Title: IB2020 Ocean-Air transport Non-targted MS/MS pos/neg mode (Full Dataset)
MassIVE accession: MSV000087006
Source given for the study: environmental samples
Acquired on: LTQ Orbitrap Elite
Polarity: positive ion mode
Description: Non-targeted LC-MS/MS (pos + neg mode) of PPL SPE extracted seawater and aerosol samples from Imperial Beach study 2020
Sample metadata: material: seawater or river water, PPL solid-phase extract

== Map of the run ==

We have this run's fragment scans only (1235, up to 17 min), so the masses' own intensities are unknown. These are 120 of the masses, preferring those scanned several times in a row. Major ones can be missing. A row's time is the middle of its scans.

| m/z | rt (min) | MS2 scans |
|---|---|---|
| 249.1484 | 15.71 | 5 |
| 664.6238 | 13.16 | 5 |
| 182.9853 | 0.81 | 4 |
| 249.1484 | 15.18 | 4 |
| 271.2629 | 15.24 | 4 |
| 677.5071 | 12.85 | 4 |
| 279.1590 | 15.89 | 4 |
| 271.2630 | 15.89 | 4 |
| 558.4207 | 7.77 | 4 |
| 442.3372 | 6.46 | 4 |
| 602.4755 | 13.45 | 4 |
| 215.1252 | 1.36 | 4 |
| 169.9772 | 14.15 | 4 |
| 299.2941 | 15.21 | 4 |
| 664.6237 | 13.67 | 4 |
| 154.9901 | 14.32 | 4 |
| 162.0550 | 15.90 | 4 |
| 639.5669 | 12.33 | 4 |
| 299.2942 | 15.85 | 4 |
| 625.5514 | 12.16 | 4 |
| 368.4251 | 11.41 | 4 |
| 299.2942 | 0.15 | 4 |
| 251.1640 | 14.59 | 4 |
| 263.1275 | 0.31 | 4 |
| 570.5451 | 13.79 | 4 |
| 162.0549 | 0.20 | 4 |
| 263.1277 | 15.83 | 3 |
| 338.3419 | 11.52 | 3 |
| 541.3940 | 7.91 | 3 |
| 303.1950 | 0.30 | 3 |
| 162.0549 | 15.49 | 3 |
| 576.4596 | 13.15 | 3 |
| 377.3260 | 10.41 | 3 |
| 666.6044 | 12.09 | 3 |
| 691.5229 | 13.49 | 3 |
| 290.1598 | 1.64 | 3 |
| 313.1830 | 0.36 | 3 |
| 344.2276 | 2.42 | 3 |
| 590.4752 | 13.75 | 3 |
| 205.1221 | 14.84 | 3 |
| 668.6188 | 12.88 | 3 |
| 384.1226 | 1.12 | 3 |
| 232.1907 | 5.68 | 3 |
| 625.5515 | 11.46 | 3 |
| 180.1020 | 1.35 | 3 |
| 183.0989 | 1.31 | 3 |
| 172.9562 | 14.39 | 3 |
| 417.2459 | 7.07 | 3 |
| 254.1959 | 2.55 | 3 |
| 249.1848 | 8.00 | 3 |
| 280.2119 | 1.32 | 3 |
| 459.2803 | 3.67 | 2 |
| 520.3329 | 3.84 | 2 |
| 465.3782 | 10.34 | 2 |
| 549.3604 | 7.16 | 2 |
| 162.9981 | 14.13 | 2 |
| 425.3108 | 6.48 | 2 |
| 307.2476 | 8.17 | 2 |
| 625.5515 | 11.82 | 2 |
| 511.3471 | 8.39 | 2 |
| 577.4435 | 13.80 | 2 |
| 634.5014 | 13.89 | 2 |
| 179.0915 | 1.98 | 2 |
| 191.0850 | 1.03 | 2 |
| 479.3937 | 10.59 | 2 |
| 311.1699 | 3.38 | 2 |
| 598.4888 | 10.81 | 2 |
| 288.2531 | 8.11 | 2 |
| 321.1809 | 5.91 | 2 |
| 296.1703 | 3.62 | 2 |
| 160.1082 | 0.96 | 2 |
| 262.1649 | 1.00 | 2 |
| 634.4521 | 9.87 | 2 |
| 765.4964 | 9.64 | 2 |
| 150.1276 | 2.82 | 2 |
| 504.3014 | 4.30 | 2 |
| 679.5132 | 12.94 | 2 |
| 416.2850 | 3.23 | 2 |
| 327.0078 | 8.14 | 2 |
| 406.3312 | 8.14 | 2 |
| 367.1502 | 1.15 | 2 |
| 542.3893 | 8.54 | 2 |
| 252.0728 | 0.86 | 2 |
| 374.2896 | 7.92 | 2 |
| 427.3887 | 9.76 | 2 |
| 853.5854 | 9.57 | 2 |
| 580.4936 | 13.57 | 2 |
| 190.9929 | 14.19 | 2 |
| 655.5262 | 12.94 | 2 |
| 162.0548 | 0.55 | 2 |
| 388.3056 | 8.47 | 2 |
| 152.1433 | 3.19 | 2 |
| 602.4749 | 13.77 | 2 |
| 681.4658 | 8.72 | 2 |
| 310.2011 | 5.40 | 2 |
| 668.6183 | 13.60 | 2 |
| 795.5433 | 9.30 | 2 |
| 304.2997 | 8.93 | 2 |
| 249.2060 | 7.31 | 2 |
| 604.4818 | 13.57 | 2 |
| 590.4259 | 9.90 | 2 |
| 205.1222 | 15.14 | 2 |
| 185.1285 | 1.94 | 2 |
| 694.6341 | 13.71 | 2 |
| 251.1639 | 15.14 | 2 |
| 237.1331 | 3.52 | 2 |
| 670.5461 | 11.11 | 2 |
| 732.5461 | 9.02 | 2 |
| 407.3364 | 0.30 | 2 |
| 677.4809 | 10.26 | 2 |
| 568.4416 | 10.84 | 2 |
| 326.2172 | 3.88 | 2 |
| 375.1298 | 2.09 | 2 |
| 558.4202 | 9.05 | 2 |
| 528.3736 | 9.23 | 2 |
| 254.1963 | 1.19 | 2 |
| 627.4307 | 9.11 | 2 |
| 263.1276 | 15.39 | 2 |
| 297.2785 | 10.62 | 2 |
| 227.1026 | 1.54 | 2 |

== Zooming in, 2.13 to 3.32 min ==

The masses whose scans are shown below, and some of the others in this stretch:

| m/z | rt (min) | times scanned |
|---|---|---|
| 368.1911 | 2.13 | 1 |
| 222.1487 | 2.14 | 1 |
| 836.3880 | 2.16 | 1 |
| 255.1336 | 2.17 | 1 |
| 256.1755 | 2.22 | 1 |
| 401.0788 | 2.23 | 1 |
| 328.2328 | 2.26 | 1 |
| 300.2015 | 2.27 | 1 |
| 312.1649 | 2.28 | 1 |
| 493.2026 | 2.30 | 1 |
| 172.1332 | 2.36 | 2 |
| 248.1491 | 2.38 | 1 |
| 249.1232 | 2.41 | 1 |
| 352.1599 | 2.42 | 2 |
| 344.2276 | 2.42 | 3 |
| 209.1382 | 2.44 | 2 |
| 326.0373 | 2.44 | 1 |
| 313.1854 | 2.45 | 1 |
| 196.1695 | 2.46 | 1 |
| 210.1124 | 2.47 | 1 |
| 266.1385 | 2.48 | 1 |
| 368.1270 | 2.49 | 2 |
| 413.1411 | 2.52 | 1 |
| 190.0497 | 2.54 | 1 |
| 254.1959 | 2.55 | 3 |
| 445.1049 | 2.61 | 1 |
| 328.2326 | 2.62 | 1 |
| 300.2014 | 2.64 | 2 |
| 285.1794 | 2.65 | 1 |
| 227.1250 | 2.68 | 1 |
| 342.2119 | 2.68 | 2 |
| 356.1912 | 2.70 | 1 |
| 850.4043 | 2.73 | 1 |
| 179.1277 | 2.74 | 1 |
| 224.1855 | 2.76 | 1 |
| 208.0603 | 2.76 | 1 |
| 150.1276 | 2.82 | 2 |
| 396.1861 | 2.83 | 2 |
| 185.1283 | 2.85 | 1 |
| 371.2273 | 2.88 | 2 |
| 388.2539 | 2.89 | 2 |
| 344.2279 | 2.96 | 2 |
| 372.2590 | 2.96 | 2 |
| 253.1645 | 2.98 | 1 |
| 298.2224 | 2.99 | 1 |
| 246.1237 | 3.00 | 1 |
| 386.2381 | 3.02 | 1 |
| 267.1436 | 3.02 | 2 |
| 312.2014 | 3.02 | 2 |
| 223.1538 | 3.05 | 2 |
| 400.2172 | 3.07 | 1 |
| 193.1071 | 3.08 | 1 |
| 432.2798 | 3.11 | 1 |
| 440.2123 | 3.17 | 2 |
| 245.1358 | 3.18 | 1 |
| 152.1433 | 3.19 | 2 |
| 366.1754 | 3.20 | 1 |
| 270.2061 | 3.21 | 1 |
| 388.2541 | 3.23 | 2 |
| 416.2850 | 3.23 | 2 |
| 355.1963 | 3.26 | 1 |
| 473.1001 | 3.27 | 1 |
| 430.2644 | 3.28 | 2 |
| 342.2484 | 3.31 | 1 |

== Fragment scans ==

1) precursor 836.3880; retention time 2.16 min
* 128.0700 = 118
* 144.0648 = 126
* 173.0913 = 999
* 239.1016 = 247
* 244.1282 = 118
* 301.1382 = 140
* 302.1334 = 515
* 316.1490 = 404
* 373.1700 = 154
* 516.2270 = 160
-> Ion C34H58N7O17+, likely [M+H]+ of C34H57N7O17; structure open. Estimated probability 0.77. Likely class: Carboxylic acids and derivatives.
Peak formulas, by exact mass: 373.1700 C15H25N4O7+; 244.1282 C10H18N3O4+; 239.1016 C11H15N2O4+; 173.0913 C7H13N2O3+; 144.0648 C6H10NO3+; 128.0700 C6H10NO2+

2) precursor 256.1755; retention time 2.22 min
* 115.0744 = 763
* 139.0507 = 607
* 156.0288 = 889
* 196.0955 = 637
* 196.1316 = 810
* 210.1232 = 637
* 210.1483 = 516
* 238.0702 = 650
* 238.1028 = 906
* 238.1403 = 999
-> Ion formula probably C10H26NO6+. Another ion of the same compound would help confirm this.

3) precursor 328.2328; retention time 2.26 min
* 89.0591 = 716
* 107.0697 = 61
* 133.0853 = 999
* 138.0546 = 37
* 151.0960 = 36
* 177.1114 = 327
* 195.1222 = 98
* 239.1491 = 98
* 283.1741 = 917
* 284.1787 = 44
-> [M+NH4]+ of C14H30O7; best candidate, uncertain: CCOCCOCCOCCOCCOCCOCCO. Estimated probability 0.61. Likely class: Organooxygen compounds.
Chance of each structure for C14H30O7 [M+NH4]+: 61% CCOCCOCCOCCOCCOCCOCCO; 39% not listed
Peak formulas, by exact mass: 283.1741 C12H27O7+; 195.1222 C8H19O5+; 177.1114 C8H17O4+; 133.0853 C6H13O3+; 107.0697 C4H11O3+; 89.0591 C4H9O2+

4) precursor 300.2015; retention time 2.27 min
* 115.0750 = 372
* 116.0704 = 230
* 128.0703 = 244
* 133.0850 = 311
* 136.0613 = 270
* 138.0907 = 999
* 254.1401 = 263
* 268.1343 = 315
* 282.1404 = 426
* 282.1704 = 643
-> Ion formula probably C12H30NO7+. A better scan would help confirm this.

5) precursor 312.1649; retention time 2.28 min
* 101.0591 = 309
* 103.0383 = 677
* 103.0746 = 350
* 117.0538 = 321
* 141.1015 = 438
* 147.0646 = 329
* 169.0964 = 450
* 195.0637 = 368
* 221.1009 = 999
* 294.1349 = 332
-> Ion formula probably C12H26NO8+. A better scan would help confirm this. Estimated probability 0.77.
Peak formulas, by exact mass: 221.1009 C9H17O6+; 195.0637 C10H11O4+; 147.0646 C6H11O4+; 117.0538 C5H9O3+; 103.0746 C5H11O2+; 103.0383 C4H7O3+; 101.0591 C5H9O2+

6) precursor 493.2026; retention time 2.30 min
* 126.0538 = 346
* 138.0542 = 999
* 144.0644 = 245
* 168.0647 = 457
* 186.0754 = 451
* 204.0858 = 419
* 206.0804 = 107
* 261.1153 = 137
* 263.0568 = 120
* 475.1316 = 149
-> Ion C20H33N2O12+, likely [M+H]+ of C20H32N2O12; structure open. Estimated probability 0.88. Likely class: Organooxygen compounds.
Peak formulas, by exact mass: 263.0568 C16H9NO3+•; 206.0804 C11H12NO3+; 204.0858 C8H14NO5+; 186.0754 C8H12NO4+; 168.0647 C8H10NO3+; 144.0644 C6H10NO3+; 138.0542 C7H8NO2+; 126.0538 C6H8NO2+

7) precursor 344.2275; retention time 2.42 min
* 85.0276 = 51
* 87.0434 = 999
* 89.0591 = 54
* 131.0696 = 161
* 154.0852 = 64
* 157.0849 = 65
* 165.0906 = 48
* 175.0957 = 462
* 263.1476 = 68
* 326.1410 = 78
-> Likely heptaethylene glycol, OCCOCCOCCOCCOCCOCCOCCO (C14H30O8, [M+NH4]+). Estimated probability 0.78. Likely class: Organooxygen compounds.
Chance of each structure for C14H30O8 [M+NH4]+: 78% heptaethylene glycol, OCCOCCOCCOCCOCCOCCOCCO; 22% not listed
Peak formulas, by exact mass: 263.1476 C12H23O6+; 175.0957 C8H15O4+; 165.0906 C10H13O2+; 157.0849 C8H13O3+; 154.0852 C8H12NO2+; 131.0696 C6H11O3+; 89.0591 C4H9O2+ (piece *CCOCCO); 87.0434 C4H7O2+; 85.0276 C4H5O2+

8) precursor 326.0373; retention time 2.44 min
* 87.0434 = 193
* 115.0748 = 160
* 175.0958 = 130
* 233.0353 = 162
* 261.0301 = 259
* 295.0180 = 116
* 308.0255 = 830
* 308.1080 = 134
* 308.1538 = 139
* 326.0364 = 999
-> Likely Urothion, CSc1c(C(O)CO)sc2nc3nc(N)[nH]c(=O)c3nc12 (C11H11N5O3S2, [M+H]+). Estimated probability 0.70.
Chance of each structure for C11H11N5O3S2 [M+H]+: 70% Urothion, CSc1c(C(O)CO)sc2nc3nc(N)[nH]c(=O)c3nc12; 30% not listed
Peak formulas, by exact mass: 326.0364 C11H12N5O3S2+ (precursor); 308.0255 C11H10N5O2S2+; 295.0180 C10H9N5O2S2+•; 261.0301 C10H7N5O2S+•; 233.0353 C9H7N5OS+•; 87.0434 C4H7O2+

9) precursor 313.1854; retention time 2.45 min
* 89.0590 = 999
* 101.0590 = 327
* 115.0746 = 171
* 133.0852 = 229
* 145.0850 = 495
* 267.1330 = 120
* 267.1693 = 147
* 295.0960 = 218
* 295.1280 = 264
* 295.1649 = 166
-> Ion C13H29O8+, likely [M+H]+ of C13H28O8; structure open. Estimated probability 0.93. Likely class: Glycerolipids. A better scan would help confirm this.
Chance of each structure for C13H28O8 [M+H]+: 12% OCCOCCOCCOCC(O)COCCOCCO (in silico); 7% OCCOCCOCCOCC(CO)OCCOCCO; 4% OCCOCCOCC(COCCO)OCCOCCO; 3% pentaerythritol ethoxylate (3/4 EO/OH), OCCOCC(COCCO)(COCCO)COCCO; 74% not listed
Peak formulas, by exact mass: 145.0850 C7H13O3+; 133.0852 C6H13O3+; 115.0746 C6H11O2+; 101.0590 C5H9O2+; 89.0590 C4H9O2+

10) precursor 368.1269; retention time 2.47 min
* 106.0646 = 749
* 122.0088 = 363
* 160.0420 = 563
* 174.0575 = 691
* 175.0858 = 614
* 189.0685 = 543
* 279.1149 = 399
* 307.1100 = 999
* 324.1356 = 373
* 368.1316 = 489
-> Tentatively CC1(C)SC(C(NC(=O)C(N)c2ccccc2)C(=O)O)NC1C(=O)O or a related isomer (C16H21N3O5S, [M+H]+). Estimated probability 0.51. Likely class: Carboxylic acids and derivatives.
Chance of each structure for C16H21N3O5S [M+H]+: 38% CC1(C)SC(C(NC(=O)C(N)c2ccccc2)C(=O)O)NC1C(=O)O; 3% CC(C)(S)C(N=CC(NC(=O)C(N)c1ccccc1)C(=O)O)C(=O)O (in silico); 59% not listed
Peak formulas, by exact mass: 324.1356 C15H22N3O3S+; 307.1100 C15H19N2O3S+; 279.1149 C14H19N2O2S+; 175.0858 C10H11N2O+; 174.0575 C7H12NO2S+; 160.0420 C6H10NO2S+; 106.0646 C7H8N+

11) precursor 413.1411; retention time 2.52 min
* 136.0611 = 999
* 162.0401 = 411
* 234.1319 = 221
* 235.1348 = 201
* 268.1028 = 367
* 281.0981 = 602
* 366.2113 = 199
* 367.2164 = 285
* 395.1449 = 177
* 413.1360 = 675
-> Precursor loses C5H8O4 to 281.0981. Fragments with one fitting formula: 162.0401 C6H4N5O+, 136.0611 C5H6N5+. Commonly read as 136.0611 (protonated adenine), though other structures fit.

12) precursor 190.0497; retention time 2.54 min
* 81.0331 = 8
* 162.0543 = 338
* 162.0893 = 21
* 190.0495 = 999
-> [M+H]+ of C10H7NO3; best candidate, uncertain: Kynurenic acid, O=C(O)c1cc(=O)c2ccccc2[nH]1. Estimated probability 0.60.
Chance of each structure for C10H7NO3 [M+H]+: 60% Kynurenic acid, O=C(O)c1cc(=O)c2ccccc2[nH]1; 5% 8-hydroxy-2-quinolinecarboxylic acid, O=C(O)c1ccc2cccc(O)c2n1; 35% not listed
Peak formulas, by exact mass: 190.0495 C10H8NO3+ (precursor); 162.0543 C9H8NO2+

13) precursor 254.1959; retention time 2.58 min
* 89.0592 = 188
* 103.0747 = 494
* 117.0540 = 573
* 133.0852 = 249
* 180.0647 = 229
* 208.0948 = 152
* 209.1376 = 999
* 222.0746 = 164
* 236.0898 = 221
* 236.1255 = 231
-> Ion formula probably C11H28NO5+. Estimated probability 0.59.
Peak formulas, by exact mass: 209.1376 C9H21O5+; 133.0852 C6H13O3+; 117.0540 C5H9O3+; 103.0747 C5H11O2+; 89.0592 C4H9O2+

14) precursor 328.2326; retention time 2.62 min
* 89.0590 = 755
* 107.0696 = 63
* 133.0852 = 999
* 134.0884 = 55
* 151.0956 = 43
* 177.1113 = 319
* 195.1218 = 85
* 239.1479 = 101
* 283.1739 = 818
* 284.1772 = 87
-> [M+NH4]+ of C14H30O7; best candidate, uncertain: CCOCCOCCOCCOCCOCCOCCO. Estimated probability 0.63. Likely class: Organooxygen compounds.
Chance of each structure for C14H30O7 [M+NH4]+: 63% CCOCCOCCOCCOCCOCCOCCO; 37% not listed
Peak formulas, by exact mass: 283.1739 C12H27O7+; 239.1479 C10H23O6+; 195.1218 C8H19O5+; 177.1113 C8H17O4+; 151.0956 C6H15O4+; 133.0852 C6H13O3+; 107.0696 C4H11O3+; 89.0590 C4H9O2+

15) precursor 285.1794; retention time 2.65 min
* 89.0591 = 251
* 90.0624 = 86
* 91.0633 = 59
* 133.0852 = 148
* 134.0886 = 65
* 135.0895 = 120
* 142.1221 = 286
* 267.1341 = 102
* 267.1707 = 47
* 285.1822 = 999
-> Fragments with one fitting formula: 142.1221 C8H16NO+, 133.0852 C6H13O3+, 89.0591 C4H9O2+. Commonly read as 133.0852 (polyethylene glycol unit), 89.0591 (polyethylene glycol unit), though other structures fit.

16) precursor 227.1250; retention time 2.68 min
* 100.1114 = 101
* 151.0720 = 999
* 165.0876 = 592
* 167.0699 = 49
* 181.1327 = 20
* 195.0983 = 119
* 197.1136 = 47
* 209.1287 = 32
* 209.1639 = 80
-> Precursor loses CH4O to 195.0983.

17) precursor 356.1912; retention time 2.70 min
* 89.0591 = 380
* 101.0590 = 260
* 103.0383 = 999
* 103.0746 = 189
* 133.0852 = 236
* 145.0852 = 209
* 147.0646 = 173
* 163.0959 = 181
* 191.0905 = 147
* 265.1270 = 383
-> Tentatively CCOC(=O)COCCOCCOCCOCCOCC(=O)O or a related isomer (C14H26O9, [M+NH4]+). Estimated probability 0.51.
Chance of each structure for C14H26O9 [M+NH4]+: 38% CCOC(=O)COCCOCCOCCOCCOCC(=O)O; 62% not listed
Peak formulas, by exact mass: 265.1270 C11H21O7+; 191.0905 C8H15O5+; 163.0959 C7H15O4+; 147.0646 C6H11O4+; 145.0852 C7H13O3+; 133.0852 C6H13O3+; 103.0746 C5H11O2+; 103.0383 C4H7O3+; 101.0590 C5H9O2+; 89.0591 C4H9O2+

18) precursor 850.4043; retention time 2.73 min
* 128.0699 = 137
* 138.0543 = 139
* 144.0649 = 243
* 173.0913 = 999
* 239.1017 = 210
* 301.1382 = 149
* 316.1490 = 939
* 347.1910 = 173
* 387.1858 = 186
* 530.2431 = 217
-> Ion C35H60N7O17+, likely [M+H]+ of C35H59N7O17; structure open. Estimated probability 0.90. Likely class: Carboxylic acids and derivatives.
Peak formulas, by exact mass: 530.2431 C22H36N5O10+; 387.1858 C16H27N4O7+; 347.1910 C14H27N4O6+; 239.1017 C11H15N2O4+; 173.0913 C7H13N2O3+; 144.0649 C6H10NO3+; 138.0543 C7H8NO2+; 128.0699 C6H10NO2+

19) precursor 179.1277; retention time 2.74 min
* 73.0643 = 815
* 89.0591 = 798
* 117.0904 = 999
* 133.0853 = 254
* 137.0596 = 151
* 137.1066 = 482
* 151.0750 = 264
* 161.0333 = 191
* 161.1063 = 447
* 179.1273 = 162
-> Tentatively 2-[2-(2-Ethoxyethoxy)ethoxy]ethanol, CCOCCOCCOCCO or a related isomer (C8H18O4, [M+H]+). Estimated probability 0.54. Likely class: Organooxygen compounds.
Chance of each structure for C8H18O4 [M+H]+: 27% 2-[2-(2-Ethoxyethoxy)ethoxy]ethanol, CCOCCOCCOCCO; 73% not listed
Peak formulas, by exact mass: 179.1273 C8H19O4+ (precursor); 133.0853 C6H13O3+; 117.0904 C6H13O2+; 89.0591 C4H9O2+; 73.0643 C4H9O+

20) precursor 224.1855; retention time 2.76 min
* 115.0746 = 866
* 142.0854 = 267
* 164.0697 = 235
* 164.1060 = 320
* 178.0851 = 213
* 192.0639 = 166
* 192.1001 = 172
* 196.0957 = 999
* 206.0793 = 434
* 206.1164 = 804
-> Ion formula probably C10H26NO4+. This spectrum alone may not be enough to confirm it.

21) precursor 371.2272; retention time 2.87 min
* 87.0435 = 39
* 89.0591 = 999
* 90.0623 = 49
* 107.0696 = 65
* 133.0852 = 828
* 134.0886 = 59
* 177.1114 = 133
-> [M+H]+ of C16H34O9; best candidate, uncertain: Octaethylene glycol, OCCOCCOCCOCCOCCOCCOCCOCCO. Estimated probability 0.57. Likely class: Organooxygen compounds.
Chance of each structure for C16H34O9 [M+H]+: 57% Octaethylene glycol, OCCOCCOCCOCCOCCOCCOCCOCCO; 43% not listed
Peak formulas, by exact mass: 177.1114 C8H17O4+; 133.0852 C6H13O3+; 107.0696 C4H11O3+; 89.0591 C4H9O2+

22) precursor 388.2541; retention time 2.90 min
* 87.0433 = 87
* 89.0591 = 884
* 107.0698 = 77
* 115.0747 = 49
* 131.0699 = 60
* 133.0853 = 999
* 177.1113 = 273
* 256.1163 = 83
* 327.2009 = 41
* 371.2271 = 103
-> Likely Octaethylene glycol, OCCOCCOCCOCCOCCOCCOCCOCCO (C16H34O9, [M+NH4]+). Estimated probability 0.88. Likely class: Organooxygen compounds.
Chance of each structure for C16H34O9 [M+NH4]+: 88% Octaethylene glycol, OCCOCCOCCOCCOCCOCCOCCOCCO; 12% not listed
Peak formulas, by exact mass: 177.1113 C8H17O4+ (piece *CCOCCOCCOCCO); 133.0853 C6H13O3+ (piece *CCOCCOCCO); 131.0699 C6H11O3+; 115.0747 C6H11O2+; 107.0698 C4H11O3+ (piece *OCCOCCO); 89.0591 C4H9O2+ (piece *CCOCCO); 87.0433 C4H7O2+

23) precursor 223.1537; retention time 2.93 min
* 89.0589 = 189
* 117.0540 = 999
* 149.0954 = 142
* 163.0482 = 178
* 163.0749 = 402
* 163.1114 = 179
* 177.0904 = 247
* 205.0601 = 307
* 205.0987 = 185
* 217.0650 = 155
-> Fragments with one fitting formula: 89.0589 C4H9O2+. Commonly read as 89.0589 (polyethylene glycol unit), though other structures fit.

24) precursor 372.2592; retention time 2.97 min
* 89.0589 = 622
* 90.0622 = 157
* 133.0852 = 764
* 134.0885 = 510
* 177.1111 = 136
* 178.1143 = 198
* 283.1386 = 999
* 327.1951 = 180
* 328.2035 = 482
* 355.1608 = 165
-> Ion formula probably C16H38NO8+. Some main peaks are unassigned, so the spectrum may be mixed.

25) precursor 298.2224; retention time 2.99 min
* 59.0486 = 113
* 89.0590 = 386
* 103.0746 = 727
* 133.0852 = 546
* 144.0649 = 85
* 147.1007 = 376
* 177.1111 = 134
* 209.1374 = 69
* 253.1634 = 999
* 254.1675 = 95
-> Ion formula probably C13H32NO6+. Estimated probability 0.57.
Peak formulas, by exact mass: 253.1634 C11H25O6+; 209.1374 C9H21O5+; 147.1007 C7H15O3+; 133.0852 C6H13O3+; 103.0746 C5H11O2+; 89.0590 C4H9O2+; 59.0486 C3H7O+

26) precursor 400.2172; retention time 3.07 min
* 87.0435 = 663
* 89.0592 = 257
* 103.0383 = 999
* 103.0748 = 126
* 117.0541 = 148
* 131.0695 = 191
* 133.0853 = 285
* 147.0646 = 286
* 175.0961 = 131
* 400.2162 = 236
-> Ion formula probably C16H34NO10+. Estimated probability 0.68.
Peak formulas, by exact mass: 400.2162 C16H34NO10+ (precursor); 175.0961 C8H15O4+; 147.0646 C6H11O4+; 133.0853 C6H13O3+; 131.0695 C6H11O3+; 117.0541 C5H9O3+; 103.0748 C5H11O2+; 103.0383 C4H7O3+; 89.0592 C4H9O2+; 87.0435 C4H7O2+

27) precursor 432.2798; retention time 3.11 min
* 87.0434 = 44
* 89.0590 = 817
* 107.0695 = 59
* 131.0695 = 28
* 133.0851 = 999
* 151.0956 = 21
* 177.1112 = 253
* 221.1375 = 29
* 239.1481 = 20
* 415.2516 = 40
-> Likely Nonaethylene glycol, OCCOCCOCCOCCOCCOCCOCCOCCOCCO (C18H38O10, [M+NH4]+). Estimated probability 0.88. Likely class: Organooxygen compounds.
Chance of each structure for C18H38O10 [M+NH4]+: 88% Nonaethylene glycol, OCCOCCOCCOCCOCCOCCOCCOCCOCCO; 12% not listed
Peak formulas, by exact mass: 177.1112 C8H17O4+ (piece *CCOCCOCCOCCO); 133.0851 C6H13O3+ (piece *CCOCCOCCO); 107.0695 C4H11O3+ (piece *OCCOCCO); 89.0590 C4H9O2+ (piece *CCOCCO); 87.0434 C4H7O2+

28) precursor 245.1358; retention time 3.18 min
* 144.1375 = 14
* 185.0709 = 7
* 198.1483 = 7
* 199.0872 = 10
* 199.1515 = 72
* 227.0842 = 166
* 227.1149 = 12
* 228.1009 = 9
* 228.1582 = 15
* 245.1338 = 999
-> Ion formula C10H22NaO5+; adduct and structure open. Another ion of the same compound would help confirm this.

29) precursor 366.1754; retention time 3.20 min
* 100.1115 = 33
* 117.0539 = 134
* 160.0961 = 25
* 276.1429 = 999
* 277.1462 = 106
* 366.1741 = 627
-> Ion C15H28NO9+, likely [M+H]+ of C15H27NO9; structure open. Estimated probability 0.78.
Peak formulas, by exact mass: 366.1741 C15H28NO9+ (precursor); 276.1429 C12H22NO6+; 117.0539 C5H9O3+

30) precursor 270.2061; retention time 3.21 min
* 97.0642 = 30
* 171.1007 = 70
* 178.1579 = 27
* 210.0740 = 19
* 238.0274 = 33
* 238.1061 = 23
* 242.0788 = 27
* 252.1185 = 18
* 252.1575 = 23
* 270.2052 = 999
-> Ion formula probably C15H28NO3+.

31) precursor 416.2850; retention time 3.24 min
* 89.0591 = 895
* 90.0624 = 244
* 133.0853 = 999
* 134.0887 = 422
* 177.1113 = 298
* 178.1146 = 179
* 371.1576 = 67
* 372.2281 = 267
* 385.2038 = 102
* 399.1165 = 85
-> Ion C18H42NO9+, likely [M+NH4]+ of C18H38O9; structure open. Estimated probability 0.77. Likely class: Organooxygen compounds.
Chance of each structure for C18H38O9 [M+NH4]+: 48% 3,6,9,12,15,18,21,24-octaoxahexacosan-1-ol, CCOCCOCCOCCOCCOCCOCCOCCOCCO; 6% OCCOCCOCCOCCCCOCCOCCOCCOCCO; 46% not listed
Peak formulas, by exact mass: 177.1113 C8H17O4+; 133.0853 C6H13O3+; 89.0591 C4H9O2+

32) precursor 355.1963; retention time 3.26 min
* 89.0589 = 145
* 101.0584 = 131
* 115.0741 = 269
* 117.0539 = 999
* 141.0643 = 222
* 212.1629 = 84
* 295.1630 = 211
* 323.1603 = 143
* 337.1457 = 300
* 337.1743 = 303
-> Ion formula probably C15H31O9+. Another ion of the same compound would help confirm this. Estimated probability 0.63.
Peak formulas, by exact mass: 117.0539 C5H9O3+; 115.0741 C6H11O2+; 101.0584 C5H9O2+; 89.0589 C4H9O2+

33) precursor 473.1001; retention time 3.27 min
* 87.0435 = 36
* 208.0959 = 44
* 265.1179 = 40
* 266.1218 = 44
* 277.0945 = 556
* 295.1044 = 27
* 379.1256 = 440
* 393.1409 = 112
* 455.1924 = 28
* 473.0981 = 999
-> Precursor loses SO3 to 393.1409. Fragments with one fitting formula: 87.0435 C4H7O2+.

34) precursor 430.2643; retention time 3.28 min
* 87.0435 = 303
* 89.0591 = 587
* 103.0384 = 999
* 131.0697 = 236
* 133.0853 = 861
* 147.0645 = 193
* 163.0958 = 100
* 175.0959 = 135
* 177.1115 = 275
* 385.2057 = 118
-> [M+NH4]+ of C18H36O10; best candidate, uncertain: CCOC(=O)COCCOCCOCCOCCOCCOCCOCCO. Estimated probability 0.68. Likely class: Carboxylic acids and derivatives.
Chance of each structure for C18H36O10 [M+NH4]+: 68% CCOC(=O)COCCOCCOCCOCCOCCOCCOCCO; 5% COC(=O)CCOCCOCCOCCOCCOCCOCCOCCO; 27% not listed
Peak formulas, by exact mass: 385.2057 C16H33O10+; 177.1115 C8H17O4+; 175.0959 C8H15O4+; 163.0958 C7H15O4+; 147.0645 C6H11O4+; 133.0853 C6H13O3+; 131.0697 C6H11O3+; 103.0384 C4H7O3+; 89.0591 C4H9O2+; 87.0435 C4H7O2+

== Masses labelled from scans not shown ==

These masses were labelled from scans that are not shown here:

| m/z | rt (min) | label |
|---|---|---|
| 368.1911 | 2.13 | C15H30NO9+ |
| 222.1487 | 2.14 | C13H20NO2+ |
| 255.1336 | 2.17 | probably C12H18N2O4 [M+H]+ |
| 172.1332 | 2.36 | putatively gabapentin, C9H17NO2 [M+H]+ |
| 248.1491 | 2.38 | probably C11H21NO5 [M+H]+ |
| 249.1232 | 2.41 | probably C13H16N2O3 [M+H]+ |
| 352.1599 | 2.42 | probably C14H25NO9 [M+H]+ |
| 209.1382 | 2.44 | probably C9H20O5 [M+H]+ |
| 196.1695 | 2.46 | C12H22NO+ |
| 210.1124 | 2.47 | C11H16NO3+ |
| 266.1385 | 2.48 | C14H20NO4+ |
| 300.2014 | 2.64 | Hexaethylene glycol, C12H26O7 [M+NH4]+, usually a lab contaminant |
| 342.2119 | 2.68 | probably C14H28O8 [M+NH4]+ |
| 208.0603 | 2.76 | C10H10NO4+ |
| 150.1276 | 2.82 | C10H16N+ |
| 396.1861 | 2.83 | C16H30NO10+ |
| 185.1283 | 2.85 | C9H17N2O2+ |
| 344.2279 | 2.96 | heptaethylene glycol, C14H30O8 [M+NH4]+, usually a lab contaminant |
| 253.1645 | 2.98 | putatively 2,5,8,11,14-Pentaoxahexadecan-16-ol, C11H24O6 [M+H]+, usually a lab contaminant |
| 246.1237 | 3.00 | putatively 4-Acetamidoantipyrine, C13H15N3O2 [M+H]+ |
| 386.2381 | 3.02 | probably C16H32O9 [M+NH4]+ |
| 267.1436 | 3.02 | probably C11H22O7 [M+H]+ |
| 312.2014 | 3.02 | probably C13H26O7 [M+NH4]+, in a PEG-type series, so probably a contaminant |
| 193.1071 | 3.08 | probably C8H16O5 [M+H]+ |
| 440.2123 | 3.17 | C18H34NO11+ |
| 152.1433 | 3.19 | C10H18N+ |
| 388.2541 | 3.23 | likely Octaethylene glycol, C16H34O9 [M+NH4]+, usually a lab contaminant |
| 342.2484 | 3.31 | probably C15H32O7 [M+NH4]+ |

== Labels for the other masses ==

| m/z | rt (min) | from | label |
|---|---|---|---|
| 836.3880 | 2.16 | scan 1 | probably C34H57N7O17 [M+H]+ |
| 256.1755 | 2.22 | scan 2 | tentatively C10H26NO6+, in a PEG-type series, so probably a contaminant |
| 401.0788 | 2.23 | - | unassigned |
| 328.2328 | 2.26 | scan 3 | tentatively CCOCCOCCOCCOCCOCCOCCO, C14H30O7 [M+NH4]+, usually a lab contaminant |
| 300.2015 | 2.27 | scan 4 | tentatively C12H30NO7+, in a PEG-type series, so probably a contaminant |
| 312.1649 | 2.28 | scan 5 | tentatively C12H26NO8+ |
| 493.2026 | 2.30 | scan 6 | probably C20H32N2O12 [M+H]+ |
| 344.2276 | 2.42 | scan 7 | likely heptaethylene glycol, C14H30O8 [M+NH4]+, usually a lab contaminant |
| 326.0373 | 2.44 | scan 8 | likely Urothion, C11H11N5O3S2 [M+H]+ |
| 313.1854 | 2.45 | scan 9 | probably C13H28O8 [M+H]+ |
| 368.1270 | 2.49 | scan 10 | tentatively CC1(C)SC(C(NC(=O)C(N)c2ccccc2)C(=O)O)NC1C(=O)O or an isomer, C16H21N3O5S [M+H]+ |
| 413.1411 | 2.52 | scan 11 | unassigned |
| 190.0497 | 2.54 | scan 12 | tentatively Kynurenic acid, C10H7NO3 [M+H]+ |
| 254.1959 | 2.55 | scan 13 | tentatively C11H28NO5+ |
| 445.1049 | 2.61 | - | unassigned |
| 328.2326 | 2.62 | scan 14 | tentatively CCOCCOCCOCCOCCOCCOCCO, C14H30O7 [M+NH4]+, usually a lab contaminant |
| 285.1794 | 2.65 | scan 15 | unassigned |
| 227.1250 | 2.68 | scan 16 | unassigned |
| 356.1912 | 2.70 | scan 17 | tentatively CCOC(=O)COCCOCCOCCOCCOCC(=O)O or an isomer, C14H26O9 [M+NH4]+, usually a lab contaminant |
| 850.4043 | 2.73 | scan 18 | probably C35H59N7O17 [M+H]+ |
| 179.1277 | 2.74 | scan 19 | tentatively 2-[2-(2-Ethoxyethoxy)ethoxy]ethanol or an isomer, C8H18O4 [M+H]+, usually a lab contaminant |
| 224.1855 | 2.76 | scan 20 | tentatively C10H26NO4+ |
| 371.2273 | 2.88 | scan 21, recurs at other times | tentatively Octaethylene glycol, C16H34O9 [M+H]+, usually a lab contaminant (perhaps background, or a peak's tail) |
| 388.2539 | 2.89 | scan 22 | likely Octaethylene glycol, C16H34O9 [M+NH4]+, usually a lab contaminant |
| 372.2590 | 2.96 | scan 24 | tentatively C16H38NO8+ (the spectrum may be mixed), in a PEG-type series, so probably a contaminant |
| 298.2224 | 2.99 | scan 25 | tentatively C13H32NO6+ |
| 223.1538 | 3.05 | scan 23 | unassigned |
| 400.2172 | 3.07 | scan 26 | tentatively C16H34NO10+ |
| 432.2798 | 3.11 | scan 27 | likely Nonaethylene glycol, C18H38O10 [M+NH4]+, usually a lab contaminant |
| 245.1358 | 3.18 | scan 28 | probably C10H22NaO5+ |
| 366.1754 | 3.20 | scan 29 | probably C15H27NO9 [M+H]+ |
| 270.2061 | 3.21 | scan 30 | tentatively C15H28NO3+ |
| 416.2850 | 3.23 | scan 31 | probably C18H38O9 [M+NH4]+, in a PEG-type series, so probably a contaminant |
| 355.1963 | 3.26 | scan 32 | tentatively C15H31O9+ |
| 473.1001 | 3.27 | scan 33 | unassigned |
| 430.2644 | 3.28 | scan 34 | tentatively CCOC(=O)COCCOCCOCCOCCOCCOCCOCCO, C18H36O10 [M+NH4]+, usually a lab contaminant |